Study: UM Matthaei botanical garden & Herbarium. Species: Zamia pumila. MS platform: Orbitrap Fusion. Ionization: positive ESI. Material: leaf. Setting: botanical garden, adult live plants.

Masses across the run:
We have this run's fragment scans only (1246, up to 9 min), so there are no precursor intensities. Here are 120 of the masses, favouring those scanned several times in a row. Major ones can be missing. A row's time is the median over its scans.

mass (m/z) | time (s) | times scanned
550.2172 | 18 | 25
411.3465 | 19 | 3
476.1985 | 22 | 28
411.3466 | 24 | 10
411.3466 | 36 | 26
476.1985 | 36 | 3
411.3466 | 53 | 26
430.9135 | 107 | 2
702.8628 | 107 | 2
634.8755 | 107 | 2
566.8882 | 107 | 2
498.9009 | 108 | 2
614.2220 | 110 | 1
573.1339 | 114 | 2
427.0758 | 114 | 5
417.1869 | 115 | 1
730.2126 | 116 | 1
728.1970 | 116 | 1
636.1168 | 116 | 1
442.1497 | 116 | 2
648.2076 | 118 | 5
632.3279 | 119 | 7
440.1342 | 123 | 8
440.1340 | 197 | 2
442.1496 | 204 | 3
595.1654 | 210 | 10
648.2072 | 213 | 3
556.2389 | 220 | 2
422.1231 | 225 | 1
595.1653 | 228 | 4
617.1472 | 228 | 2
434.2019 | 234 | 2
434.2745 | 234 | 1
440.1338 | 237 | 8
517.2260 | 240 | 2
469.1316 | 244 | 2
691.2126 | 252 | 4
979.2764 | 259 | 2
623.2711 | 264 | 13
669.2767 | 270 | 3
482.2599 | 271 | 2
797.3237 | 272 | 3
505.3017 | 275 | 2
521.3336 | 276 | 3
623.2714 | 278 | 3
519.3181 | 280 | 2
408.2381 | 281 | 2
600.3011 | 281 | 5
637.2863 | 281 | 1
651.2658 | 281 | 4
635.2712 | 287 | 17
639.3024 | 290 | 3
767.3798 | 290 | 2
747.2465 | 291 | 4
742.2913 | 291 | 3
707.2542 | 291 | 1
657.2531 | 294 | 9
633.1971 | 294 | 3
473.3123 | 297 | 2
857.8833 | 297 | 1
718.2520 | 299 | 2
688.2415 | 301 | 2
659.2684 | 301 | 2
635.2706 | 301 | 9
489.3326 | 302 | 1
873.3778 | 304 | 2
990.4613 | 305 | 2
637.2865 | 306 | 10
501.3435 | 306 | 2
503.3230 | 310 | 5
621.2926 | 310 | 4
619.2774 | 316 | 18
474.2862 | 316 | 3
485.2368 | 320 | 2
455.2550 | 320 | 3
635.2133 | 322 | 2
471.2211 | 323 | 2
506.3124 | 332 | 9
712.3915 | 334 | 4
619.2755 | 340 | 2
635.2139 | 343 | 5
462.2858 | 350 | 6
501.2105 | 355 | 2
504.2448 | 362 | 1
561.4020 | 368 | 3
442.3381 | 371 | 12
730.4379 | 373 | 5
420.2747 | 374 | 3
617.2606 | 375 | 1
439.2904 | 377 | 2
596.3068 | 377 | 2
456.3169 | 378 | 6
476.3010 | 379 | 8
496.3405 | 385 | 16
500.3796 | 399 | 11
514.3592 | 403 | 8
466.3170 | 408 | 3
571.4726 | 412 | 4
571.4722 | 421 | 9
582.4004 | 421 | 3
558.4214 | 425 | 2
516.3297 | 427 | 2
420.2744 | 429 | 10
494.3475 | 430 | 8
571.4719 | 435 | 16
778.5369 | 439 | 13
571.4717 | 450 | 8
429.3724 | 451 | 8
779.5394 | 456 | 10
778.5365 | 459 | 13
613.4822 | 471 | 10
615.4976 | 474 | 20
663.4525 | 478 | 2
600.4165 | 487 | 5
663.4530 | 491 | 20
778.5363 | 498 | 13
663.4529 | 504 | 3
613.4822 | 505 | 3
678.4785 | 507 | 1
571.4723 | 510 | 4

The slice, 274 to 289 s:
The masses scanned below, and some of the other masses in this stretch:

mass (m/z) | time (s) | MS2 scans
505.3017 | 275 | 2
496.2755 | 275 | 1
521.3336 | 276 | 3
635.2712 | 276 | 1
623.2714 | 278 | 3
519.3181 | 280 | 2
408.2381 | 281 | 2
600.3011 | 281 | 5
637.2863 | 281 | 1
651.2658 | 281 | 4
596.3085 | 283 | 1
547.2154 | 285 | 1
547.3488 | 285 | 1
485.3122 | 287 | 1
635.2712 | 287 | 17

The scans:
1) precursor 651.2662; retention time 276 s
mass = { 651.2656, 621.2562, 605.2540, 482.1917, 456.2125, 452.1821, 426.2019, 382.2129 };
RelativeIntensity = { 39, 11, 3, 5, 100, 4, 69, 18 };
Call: Tentative composition C33H39N4O10+. This scan alone may not settle the call. Estimated probability 0.72.
Peak formulas, by exact mass: 382.2129 C22H28N3O3+ | 426.2019 C23H28N3O5+ | 456.2125 C24H30N3O6+ loss of C9H9NO4 | 482.1917 C25H28N3O7+ loss of C8H11NO3 | 621.2562 C32H37N4O9+ loss of CH2O | 651.2656 precursor

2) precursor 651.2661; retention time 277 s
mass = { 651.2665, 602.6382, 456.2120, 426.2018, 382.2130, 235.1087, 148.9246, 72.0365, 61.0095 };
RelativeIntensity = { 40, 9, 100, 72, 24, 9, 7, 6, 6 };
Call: Tentative composition C33H39N4O10+. This scan alone may not settle the call. Estimated probability 0.72.
Peak formulas, by exact mass: 235.1087 C12H15N2O3+ | 382.2130 C22H28N3O3+ | 426.2018 C23H28N3O5+ | 456.2120 C24H30N3O6+ loss of C9H9NO4 | 651.2665 precursor

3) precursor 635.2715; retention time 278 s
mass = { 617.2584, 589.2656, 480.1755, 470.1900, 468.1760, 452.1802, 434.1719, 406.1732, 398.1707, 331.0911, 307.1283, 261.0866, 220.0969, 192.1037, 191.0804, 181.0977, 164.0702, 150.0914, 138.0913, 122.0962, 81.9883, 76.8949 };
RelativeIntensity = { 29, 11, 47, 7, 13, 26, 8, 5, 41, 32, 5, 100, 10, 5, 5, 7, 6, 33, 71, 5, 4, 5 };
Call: Likely formula C33H38N4O9 ([M+H]+, ion C33H39N4O9+). Estimated probability 0.89.
Peak formulas, by exact mass: 122.0962 C8H12N+ | 138.0913 C8H12NO+ | 150.0914 C9H12NO+ | 164.0702 C9H10NO2+ | 181.0977 C9H13N2O2+ | 220.0969 C12H14NO3+ | 261.0866 C13H13N2O4+ | 307.1283 C15H19N2O5+ | 331.0911 C16H15N2O6+ | 398.1707 C21H24N3O5+ | 434.1719 C24H24N3O5+ | 452.1802 C24H26N3O6+ loss of C9H13NO3 | 468.1760 C24H26N3O7+ loss of C9H13NO2 | 480.1755 C25H26N3O7+ loss of C8H13NO2 | 589.2656 C32H37N4O7+ loss of CH2O2 | 617.2584 C33H37N4O8+ loss of H2O

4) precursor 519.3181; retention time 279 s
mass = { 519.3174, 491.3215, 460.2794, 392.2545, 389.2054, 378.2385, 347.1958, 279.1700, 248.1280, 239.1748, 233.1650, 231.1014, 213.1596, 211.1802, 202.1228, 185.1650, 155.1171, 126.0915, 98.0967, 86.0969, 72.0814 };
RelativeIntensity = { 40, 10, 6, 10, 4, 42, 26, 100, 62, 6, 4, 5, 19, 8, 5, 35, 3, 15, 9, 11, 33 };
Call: Likely formula C27H42N4O6 ([M+H]+, ion C27H43N4O6+). Estimated probability 0.99.
Peak formulas, by exact mass: 72.0814 C4H10N+ | 86.0969 C5H12N+ | 98.0967 C6H12N+ | 126.0915 C7H12NO+ | 185.1650 C10H21N2O+ | 202.1228 C13H16NO+ | 211.1802 C12H23N2O+ | 213.1596 C11H21N2O2+ | 231.1014 C14H15O3+ | 233.1650 C14H21N2O+ | 239.1748 C13H23N2O2+ | 248.1280 C14H18NO3+ | 279.1700 C15H23N2O3+ | 347.1958 C19H27N2O4+ loss of C8H16N2O2 | 378.2385 C20H32N3O4+ loss of C7H11NO2 | 392.2545 C21H34N3O4+ loss of C6H9NO2 | 460.2794 C25H38N3O5+ loss of C2H5NO | 491.3215 C26H43N4O5+ loss of CO | 519.3174 precursor

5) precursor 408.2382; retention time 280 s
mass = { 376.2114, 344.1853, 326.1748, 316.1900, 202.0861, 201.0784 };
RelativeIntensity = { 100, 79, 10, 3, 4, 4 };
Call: Likely formula C22H33NO6 ([M+H]+, ion C22H34NO6+). Estimated probability 0.95.
Peak formulas, by exact mass: 326.1748 C20H24NO3+ | 344.1853 C20H26NO4+ | 376.2114 C21H30NO5+ loss of CH4O

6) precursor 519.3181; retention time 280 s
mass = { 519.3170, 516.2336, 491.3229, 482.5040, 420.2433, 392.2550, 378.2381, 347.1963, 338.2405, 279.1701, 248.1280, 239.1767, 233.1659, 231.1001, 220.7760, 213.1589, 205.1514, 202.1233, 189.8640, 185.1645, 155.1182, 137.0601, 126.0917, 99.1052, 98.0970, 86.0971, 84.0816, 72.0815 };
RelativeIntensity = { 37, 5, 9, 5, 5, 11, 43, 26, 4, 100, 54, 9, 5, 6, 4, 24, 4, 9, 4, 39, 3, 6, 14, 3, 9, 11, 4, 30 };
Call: Likely formula C27H42N4O6 ([M+H]+, ion C27H43N4O6+). Estimated probability 0.99.
Peak formulas, by exact mass: 72.0815 C4H10N+ | 86.0971 C5H12N+ | 98.0970 C6H12N+ | 126.0917 C7H12NO+ | 137.0601 C8H9O2+ | 185.1645 C10H21N2O+ | 202.1233 C13H16NO+ | 213.1589 C11H21N2O2+ | 233.1659 C14H21N2O+ | 239.1767 C13H23N2O2+ | 248.1280 C14H18NO3+ | 279.1701 C15H23N2O3+ | 347.1963 C19H27N2O4+ loss of C8H16N2O2 | 378.2381 C20H32N3O4+ loss of C7H11NO2 | 392.2550 C21H34N3O4+ loss of C6H9NO2 | 491.3229 C26H43N4O5+ loss of CO | 519.3170 precursor

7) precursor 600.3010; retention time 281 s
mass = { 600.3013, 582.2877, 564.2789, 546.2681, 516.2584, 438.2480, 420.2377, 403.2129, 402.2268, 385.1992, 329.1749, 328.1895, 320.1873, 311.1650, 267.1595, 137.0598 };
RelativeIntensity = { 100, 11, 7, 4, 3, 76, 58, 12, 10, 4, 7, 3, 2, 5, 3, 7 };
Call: Ion formula C29H46NO12+; adduct and structure open. Estimated probability 0.94.
Peak formulas, by exact mass: 137.0598 C8H9O2+ | 311.1650 C20H23O3+ | 329.1749 C20H25O4+ | 402.2268 C23H32NO5+ loss of C6H14O7 | 403.2129 C23H31O6+ loss of C6H15NO6 | 420.2377 C23H34NO6+ loss of C6H12O6 | 438.2480 C23H36NO7+ loss of C6H10O5 | 564.2789 C29H42NO10+ loss of 2 H2O | 600.3013 precursor

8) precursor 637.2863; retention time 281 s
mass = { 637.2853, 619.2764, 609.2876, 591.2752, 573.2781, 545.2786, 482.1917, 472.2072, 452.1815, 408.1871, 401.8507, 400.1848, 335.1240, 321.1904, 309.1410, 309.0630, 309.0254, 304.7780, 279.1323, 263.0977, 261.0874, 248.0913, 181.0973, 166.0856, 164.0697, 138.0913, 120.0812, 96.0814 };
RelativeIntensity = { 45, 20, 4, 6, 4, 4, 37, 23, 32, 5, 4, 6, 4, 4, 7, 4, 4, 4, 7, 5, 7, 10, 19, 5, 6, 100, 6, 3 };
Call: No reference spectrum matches. Formula candidates: C33H41N4O9+, score 0.17. Precursor loses H2O to 619.2764. Small ions: 120.0812 C8H10N+.

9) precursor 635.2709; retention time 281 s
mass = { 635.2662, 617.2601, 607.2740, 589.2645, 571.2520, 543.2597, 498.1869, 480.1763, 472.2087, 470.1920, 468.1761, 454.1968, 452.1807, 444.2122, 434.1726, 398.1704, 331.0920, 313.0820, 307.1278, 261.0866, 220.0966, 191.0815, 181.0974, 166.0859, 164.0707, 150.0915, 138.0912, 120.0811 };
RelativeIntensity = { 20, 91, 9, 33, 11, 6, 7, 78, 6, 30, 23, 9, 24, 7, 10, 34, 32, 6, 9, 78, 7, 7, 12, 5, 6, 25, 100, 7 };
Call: Likely formula C33H38N4O9 ([M+H]+, ion C33H39N4O9+). Estimated probability 0.92.
Peak formulas, by exact mass: 120.0811 C8H10N+ | 138.0912 C8H12NO+ | 150.0915 C9H12NO+ | 164.0707 C9H10NO2+ | 166.0859 C9H12NO2+ | 181.0974 C9H13N2O2+ | 191.0815 C10H11N2O2+ | 220.0966 C12H14NO3+ | 261.0866 C13H13N2O4+ | 307.1278 C15H19N2O5+ | 313.0820 C16H13N2O5+ | 331.0920 C16H15N2O6+ | 398.1704 C21H24N3O5+ | 434.1726 C24H24N3O5+ | 444.2122 C23H30N3O6+ loss of C10H9NO3 | 452.1807 C24H26N3O6+ loss of C9H13NO3 | 454.1968 C24H28N3O6+ loss of C9H11NO3 | 468.1761 C24H26N3O7+ loss of C9H13NO2 | 470.1920 C24H28N3O7+ loss of C9H11NO2 | 472.2087 C24H30N3O7+ loss of C9H9NO2 | 480.1763 C25H26N3O7+ loss of C8H13NO2 | 498.1869 C25H28N3O8+ loss of C8H11NO | 571.2520 C29H37N3O9+• | 589.2645 C32H37N4O7+ loss of CH2O2 | 607.2740 C32H39N4O8+ loss of CO | 617.2601 C33H37N4O8+ loss of H2O | 635.2662 precursor

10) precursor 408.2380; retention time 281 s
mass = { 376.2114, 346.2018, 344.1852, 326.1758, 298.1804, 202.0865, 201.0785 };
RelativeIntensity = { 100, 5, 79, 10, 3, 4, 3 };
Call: Likely formula C22H33NO6 ([M+H]+, ion C22H34NO6+). Estimated probability 0.95.
Peak formulas, by exact mass: 202.0865 C12H12NO2+ | 326.1758 C20H24NO3+ | 344.1852 C20H26NO4+ | 346.2018 C20H28NO4+ loss of C2H6O2 | 376.2114 C21H30NO5+ loss of CH4O

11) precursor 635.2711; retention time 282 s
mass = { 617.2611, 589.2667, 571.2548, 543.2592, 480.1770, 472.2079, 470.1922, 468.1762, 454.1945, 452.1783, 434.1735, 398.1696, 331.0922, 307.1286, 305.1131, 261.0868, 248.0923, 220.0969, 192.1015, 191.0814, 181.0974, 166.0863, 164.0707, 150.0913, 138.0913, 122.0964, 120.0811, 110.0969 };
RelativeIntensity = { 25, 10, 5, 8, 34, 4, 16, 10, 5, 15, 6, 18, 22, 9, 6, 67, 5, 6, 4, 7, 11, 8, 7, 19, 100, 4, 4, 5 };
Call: Likely formula C33H38N4O9 ([M+H]+, ion C33H39N4O9+). Estimated probability 0.92.
Peak formulas, by exact mass: 110.0969 C7H12N+ | 120.0811 C8H10N+ | 138.0913 C8H12NO+ | 150.0913 C9H12NO+ | 164.0707 C9H10NO2+ | 166.0863 C9H12NO2+ | 181.0974 C9H13N2O2+ | 191.0814 C10H11N2O2+ | 192.1015 C11H14NO2+ | 220.0969 C12H14NO3+ | 248.0923 C13H14NO4+ | 261.0868 C13H13N2O4+ | 305.1131 C15H17N2O5+ | 307.1286 C15H19N2O5+ | 331.0922 C16H15N2O6+ | 452.1783 C21H28N2O9+• | 468.1762 C24H26N3O7+ loss of C9H13NO2 | 470.1922 C24H28N3O7+ loss of C9H11NO2 | 472.2079 C24H30N3O7+ loss of C9H9NO2 | 480.1770 C25H26N3O7+ loss of C8H13NO2 | 571.2548 C32H35N4O6+ loss of CH2O2 + H2O | 589.2667 C32H37N4O7+ loss of CH2O2 | 617.2611 C33H37N4O8+ loss of H2O

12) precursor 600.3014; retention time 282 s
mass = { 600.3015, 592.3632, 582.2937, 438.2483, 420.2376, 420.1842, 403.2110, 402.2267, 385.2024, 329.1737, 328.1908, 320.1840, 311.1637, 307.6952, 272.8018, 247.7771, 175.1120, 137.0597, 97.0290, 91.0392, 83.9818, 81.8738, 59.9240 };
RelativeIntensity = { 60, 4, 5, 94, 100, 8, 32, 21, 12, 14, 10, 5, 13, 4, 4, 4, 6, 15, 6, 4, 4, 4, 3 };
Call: Ion formula C29H46NO12+; adduct and structure open. Estimated probability 0.94.
Peak formulas, by exact mass: 91.0392 C3H7O3+ | 97.0290 C5H5O2+ | 137.0597 C8H9O2+ | 175.1120 C12H15O+ | 311.1637 C20H23O3+ | 328.1908 C20H26NO3+ | 329.1737 C20H25O4+ | 402.2267 C23H32NO5+ loss of C6H14O7 | 403.2110 C23H31O6+ loss of C6H15NO6 | 420.2376 C23H34NO6+ loss of C6H12O6 | 438.2483 C23H36NO7+ loss of C6H10O5 | 582.2937 C29H44NO11+ loss of H2O | 600.3015 precursor

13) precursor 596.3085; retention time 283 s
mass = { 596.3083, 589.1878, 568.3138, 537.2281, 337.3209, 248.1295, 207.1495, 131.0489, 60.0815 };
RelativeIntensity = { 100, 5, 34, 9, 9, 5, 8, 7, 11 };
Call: Tentative composition C27H48NO13+. The selected precursor is its M+2 isotope peak.

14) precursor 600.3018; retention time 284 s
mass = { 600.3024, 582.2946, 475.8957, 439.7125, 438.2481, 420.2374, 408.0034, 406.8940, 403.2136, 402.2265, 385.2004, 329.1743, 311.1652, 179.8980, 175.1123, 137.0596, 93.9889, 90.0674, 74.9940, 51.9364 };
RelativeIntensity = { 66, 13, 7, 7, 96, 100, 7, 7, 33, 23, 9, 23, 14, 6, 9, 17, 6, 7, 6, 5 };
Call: Ion formula C29H46NO12+; adduct and structure open. Estimated probability 0.94.
Peak formulas, by exact mass: 137.0596 C8H9O2+ | 175.1123 C12H15O+ | 311.1652 C20H23O3+ | 329.1743 C20H25O4+ | 402.2265 C23H32NO5+ loss of C6H14O7 | 403.2136 C23H31O6+ loss of C6H15NO6 | 420.2374 C23H34NO6+ loss of C6H12O6 | 438.2481 C23H36NO7+ loss of C6H10O5 | 582.2946 C29H44NO11+ loss of H2O | 600.3024 precursor

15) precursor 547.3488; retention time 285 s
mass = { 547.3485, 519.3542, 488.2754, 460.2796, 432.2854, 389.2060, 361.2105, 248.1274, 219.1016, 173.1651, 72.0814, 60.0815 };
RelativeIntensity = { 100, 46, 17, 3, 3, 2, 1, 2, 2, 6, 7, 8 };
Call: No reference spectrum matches. Formula candidates: C29H47N4O6+, score 0.14. Precursor loses CO to 519.3542, C3H9N to 488.2754. Small ions: 173.1651 C9H21N2O+, 72.0814 C4H10N+, 60.0815 C3H10N+.

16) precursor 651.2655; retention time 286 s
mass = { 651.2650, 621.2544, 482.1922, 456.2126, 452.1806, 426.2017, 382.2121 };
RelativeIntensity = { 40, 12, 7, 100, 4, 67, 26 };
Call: Tentative composition C33H39N4O10+. This scan alone may not settle the call. Estimated probability 0.67.
Peak formulas, by exact mass: 382.2121 C22H28N3O3+ | 426.2017 C23H28N3O5+ | 456.2126 C24H30N3O6+ loss of C9H9NO4 | 482.1922 C25H28N3O7+ loss of C8H11NO3 | 621.2544 C32H37N4O9+ loss of CH2O | 651.2650 precursor

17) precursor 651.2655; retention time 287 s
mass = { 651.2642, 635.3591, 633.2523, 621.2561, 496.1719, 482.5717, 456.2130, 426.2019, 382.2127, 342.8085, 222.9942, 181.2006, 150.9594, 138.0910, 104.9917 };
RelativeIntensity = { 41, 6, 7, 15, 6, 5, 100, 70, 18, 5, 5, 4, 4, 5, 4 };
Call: Likely formula C33H38N4O10 ([M+H]+, ion C33H39N4O10+). This scan alone may not settle the call. Estimated probability 0.84.
Peak formulas, by exact mass: 138.0910 C8H12NO+ | 382.2127 C22H28N3O3+ | 426.2019 C23H28N3O5+ | 456.2130 C24H30N3O6+ loss of C9H9NO4 | 496.1719 C25H26N3O8+ loss of C8H13NO2 | 621.2561 C32H37N4O9+ loss of CH2O | 651.2642 precursor

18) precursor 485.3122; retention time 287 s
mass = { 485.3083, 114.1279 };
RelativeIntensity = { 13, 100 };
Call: Tentative composition C27H41N4O4+. Estimated probability 0.53.
Peak formulas, by exact mass: 114.1279 C7H16N+ | 485.3083 precursor
Ranked candidates for C27H40N4O4 [M+H]+: CCC(C)C1NC(=O)C2C(CCN2C(=O)C(CC(C)C)N(C)C)Oc2ccc(cc2)C=CNC1=O (9%) | CC(C)CC(C(=O)NC1C(=O)N2CCCC2C(=O)NC=Cc2ccc(cc2)OC1C(C)C)N(C)C (8%) | CCC(C)C1NC(=O)C2C(CCN2C(=O)C(C(C)CC)N(C)C)Oc2ccc(cc2)C=CNC1=O (7%) | not listed (76%)

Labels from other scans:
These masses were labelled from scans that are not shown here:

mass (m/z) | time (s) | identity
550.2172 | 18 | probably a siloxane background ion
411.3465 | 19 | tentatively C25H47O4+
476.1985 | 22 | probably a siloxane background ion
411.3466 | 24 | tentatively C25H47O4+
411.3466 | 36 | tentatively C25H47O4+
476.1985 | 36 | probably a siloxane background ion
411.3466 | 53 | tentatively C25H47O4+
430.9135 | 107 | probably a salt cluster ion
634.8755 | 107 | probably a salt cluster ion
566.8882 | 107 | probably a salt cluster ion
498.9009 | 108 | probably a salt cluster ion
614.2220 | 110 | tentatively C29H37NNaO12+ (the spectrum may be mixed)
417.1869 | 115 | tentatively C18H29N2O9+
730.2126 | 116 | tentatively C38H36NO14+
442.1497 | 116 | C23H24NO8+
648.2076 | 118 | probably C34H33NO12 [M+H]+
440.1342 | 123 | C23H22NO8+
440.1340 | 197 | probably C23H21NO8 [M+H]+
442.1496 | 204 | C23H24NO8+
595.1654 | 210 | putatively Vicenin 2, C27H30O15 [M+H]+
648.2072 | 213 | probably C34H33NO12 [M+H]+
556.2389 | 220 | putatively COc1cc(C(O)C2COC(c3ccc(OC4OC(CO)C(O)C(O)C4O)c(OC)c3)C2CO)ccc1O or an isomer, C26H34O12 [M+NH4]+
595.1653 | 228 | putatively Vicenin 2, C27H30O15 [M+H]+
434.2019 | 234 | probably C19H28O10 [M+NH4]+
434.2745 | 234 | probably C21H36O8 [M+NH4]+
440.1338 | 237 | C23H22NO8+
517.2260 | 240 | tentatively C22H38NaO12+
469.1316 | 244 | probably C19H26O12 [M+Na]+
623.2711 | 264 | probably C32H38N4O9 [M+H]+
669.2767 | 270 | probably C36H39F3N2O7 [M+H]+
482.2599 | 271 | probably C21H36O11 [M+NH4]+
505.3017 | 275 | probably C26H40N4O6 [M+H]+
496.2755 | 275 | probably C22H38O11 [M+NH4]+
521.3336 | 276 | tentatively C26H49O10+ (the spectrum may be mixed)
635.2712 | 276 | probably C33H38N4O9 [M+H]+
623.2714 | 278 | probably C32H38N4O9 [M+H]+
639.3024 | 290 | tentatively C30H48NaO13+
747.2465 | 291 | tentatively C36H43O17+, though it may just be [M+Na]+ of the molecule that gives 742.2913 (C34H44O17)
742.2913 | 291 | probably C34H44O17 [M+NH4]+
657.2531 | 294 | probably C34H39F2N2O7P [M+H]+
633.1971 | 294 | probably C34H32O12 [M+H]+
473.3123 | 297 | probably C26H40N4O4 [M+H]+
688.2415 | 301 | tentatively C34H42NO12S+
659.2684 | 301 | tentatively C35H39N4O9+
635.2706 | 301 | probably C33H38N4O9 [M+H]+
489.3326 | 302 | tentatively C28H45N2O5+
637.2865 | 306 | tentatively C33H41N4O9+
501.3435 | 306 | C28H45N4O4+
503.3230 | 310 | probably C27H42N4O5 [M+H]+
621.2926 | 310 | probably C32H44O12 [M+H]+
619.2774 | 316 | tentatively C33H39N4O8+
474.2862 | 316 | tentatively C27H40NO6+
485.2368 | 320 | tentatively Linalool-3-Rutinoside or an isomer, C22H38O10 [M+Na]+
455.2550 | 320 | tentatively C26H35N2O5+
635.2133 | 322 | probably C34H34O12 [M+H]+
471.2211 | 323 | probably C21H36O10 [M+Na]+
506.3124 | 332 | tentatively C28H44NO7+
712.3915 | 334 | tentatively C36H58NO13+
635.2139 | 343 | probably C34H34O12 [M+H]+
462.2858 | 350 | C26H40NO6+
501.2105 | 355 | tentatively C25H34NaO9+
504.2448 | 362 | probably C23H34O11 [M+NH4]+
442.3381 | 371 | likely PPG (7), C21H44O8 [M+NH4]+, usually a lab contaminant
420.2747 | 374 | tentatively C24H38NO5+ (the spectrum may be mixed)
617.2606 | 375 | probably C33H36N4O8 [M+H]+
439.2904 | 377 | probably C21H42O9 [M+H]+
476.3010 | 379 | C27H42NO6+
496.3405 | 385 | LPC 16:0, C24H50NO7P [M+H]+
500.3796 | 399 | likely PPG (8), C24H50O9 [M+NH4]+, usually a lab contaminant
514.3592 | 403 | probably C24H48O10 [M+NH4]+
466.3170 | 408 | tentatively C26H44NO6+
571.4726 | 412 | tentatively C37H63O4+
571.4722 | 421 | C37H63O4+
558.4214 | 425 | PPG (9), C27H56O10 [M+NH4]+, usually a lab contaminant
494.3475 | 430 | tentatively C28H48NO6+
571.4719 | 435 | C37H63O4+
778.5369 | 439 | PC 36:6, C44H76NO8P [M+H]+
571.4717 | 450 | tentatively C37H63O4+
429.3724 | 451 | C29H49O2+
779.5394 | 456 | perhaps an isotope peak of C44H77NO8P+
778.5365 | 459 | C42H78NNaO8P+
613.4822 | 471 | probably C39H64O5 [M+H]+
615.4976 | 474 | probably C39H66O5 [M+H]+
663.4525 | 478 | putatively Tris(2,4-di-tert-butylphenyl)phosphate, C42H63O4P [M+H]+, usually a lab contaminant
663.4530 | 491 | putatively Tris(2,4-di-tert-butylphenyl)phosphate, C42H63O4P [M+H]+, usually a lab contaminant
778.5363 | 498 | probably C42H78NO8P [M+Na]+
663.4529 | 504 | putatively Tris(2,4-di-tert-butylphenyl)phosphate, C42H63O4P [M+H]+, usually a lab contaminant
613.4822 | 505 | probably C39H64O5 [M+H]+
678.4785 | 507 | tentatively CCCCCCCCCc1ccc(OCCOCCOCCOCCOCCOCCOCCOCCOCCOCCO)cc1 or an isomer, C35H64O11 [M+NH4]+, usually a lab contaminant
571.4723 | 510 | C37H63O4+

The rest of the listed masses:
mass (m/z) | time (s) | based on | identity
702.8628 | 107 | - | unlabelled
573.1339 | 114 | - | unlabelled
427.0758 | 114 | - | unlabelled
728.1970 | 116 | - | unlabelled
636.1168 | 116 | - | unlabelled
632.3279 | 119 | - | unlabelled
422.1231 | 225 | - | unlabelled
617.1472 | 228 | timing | probably [M+Na]+ of the molecule that gives 595.1653 (putatively Vicenin 2)
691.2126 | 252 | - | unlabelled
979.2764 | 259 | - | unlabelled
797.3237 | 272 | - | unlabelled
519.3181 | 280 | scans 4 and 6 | probably C27H42N4O6 [M+H]+
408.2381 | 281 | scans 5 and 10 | probably C22H33NO6 [M+H]+
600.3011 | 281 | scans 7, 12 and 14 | C29H46NO12+
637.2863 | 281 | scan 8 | unlabelled
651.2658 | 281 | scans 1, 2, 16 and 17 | probably C33H38N4O10 [M+H]+
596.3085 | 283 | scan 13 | perhaps an isotope peak of C27H48NO13+
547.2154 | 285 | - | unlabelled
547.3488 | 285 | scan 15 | unlabelled
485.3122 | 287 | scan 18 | tentatively C27H41N4O4+
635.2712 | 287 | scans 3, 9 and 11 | probably C33H38N4O9 [M+H]+
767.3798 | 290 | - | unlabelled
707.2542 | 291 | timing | probably [M+H-H2O]+ of the molecule that gives 742.2913 (C34H44O17)
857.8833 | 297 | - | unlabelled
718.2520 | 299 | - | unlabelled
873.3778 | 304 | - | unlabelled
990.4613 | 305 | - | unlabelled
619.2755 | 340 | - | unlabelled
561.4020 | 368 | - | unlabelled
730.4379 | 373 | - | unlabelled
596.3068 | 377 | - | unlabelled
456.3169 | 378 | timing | probably [M+NH4]+ of the molecule that gives 439.2904 (C21H42O9)
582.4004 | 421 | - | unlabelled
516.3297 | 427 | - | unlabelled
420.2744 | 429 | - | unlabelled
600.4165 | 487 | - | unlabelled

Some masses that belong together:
- At 228 s, 2 masses probably come from one molecule, putatively Vicenin 2 (C27H30O15): 595.1653 [M+H]+ and 617.1472 [M+Na]+.
- At 291 s, 2 masses probably come from one molecule, C34H44O17: 742.2913 [M+NH4]+ and 707.2542 [M+H-H2O]+.
- At 377 s, 2 masses probably come from one molecule, C21H42O9: 439.2904 [M+H]+ and 456.3169 [M+NH4]+.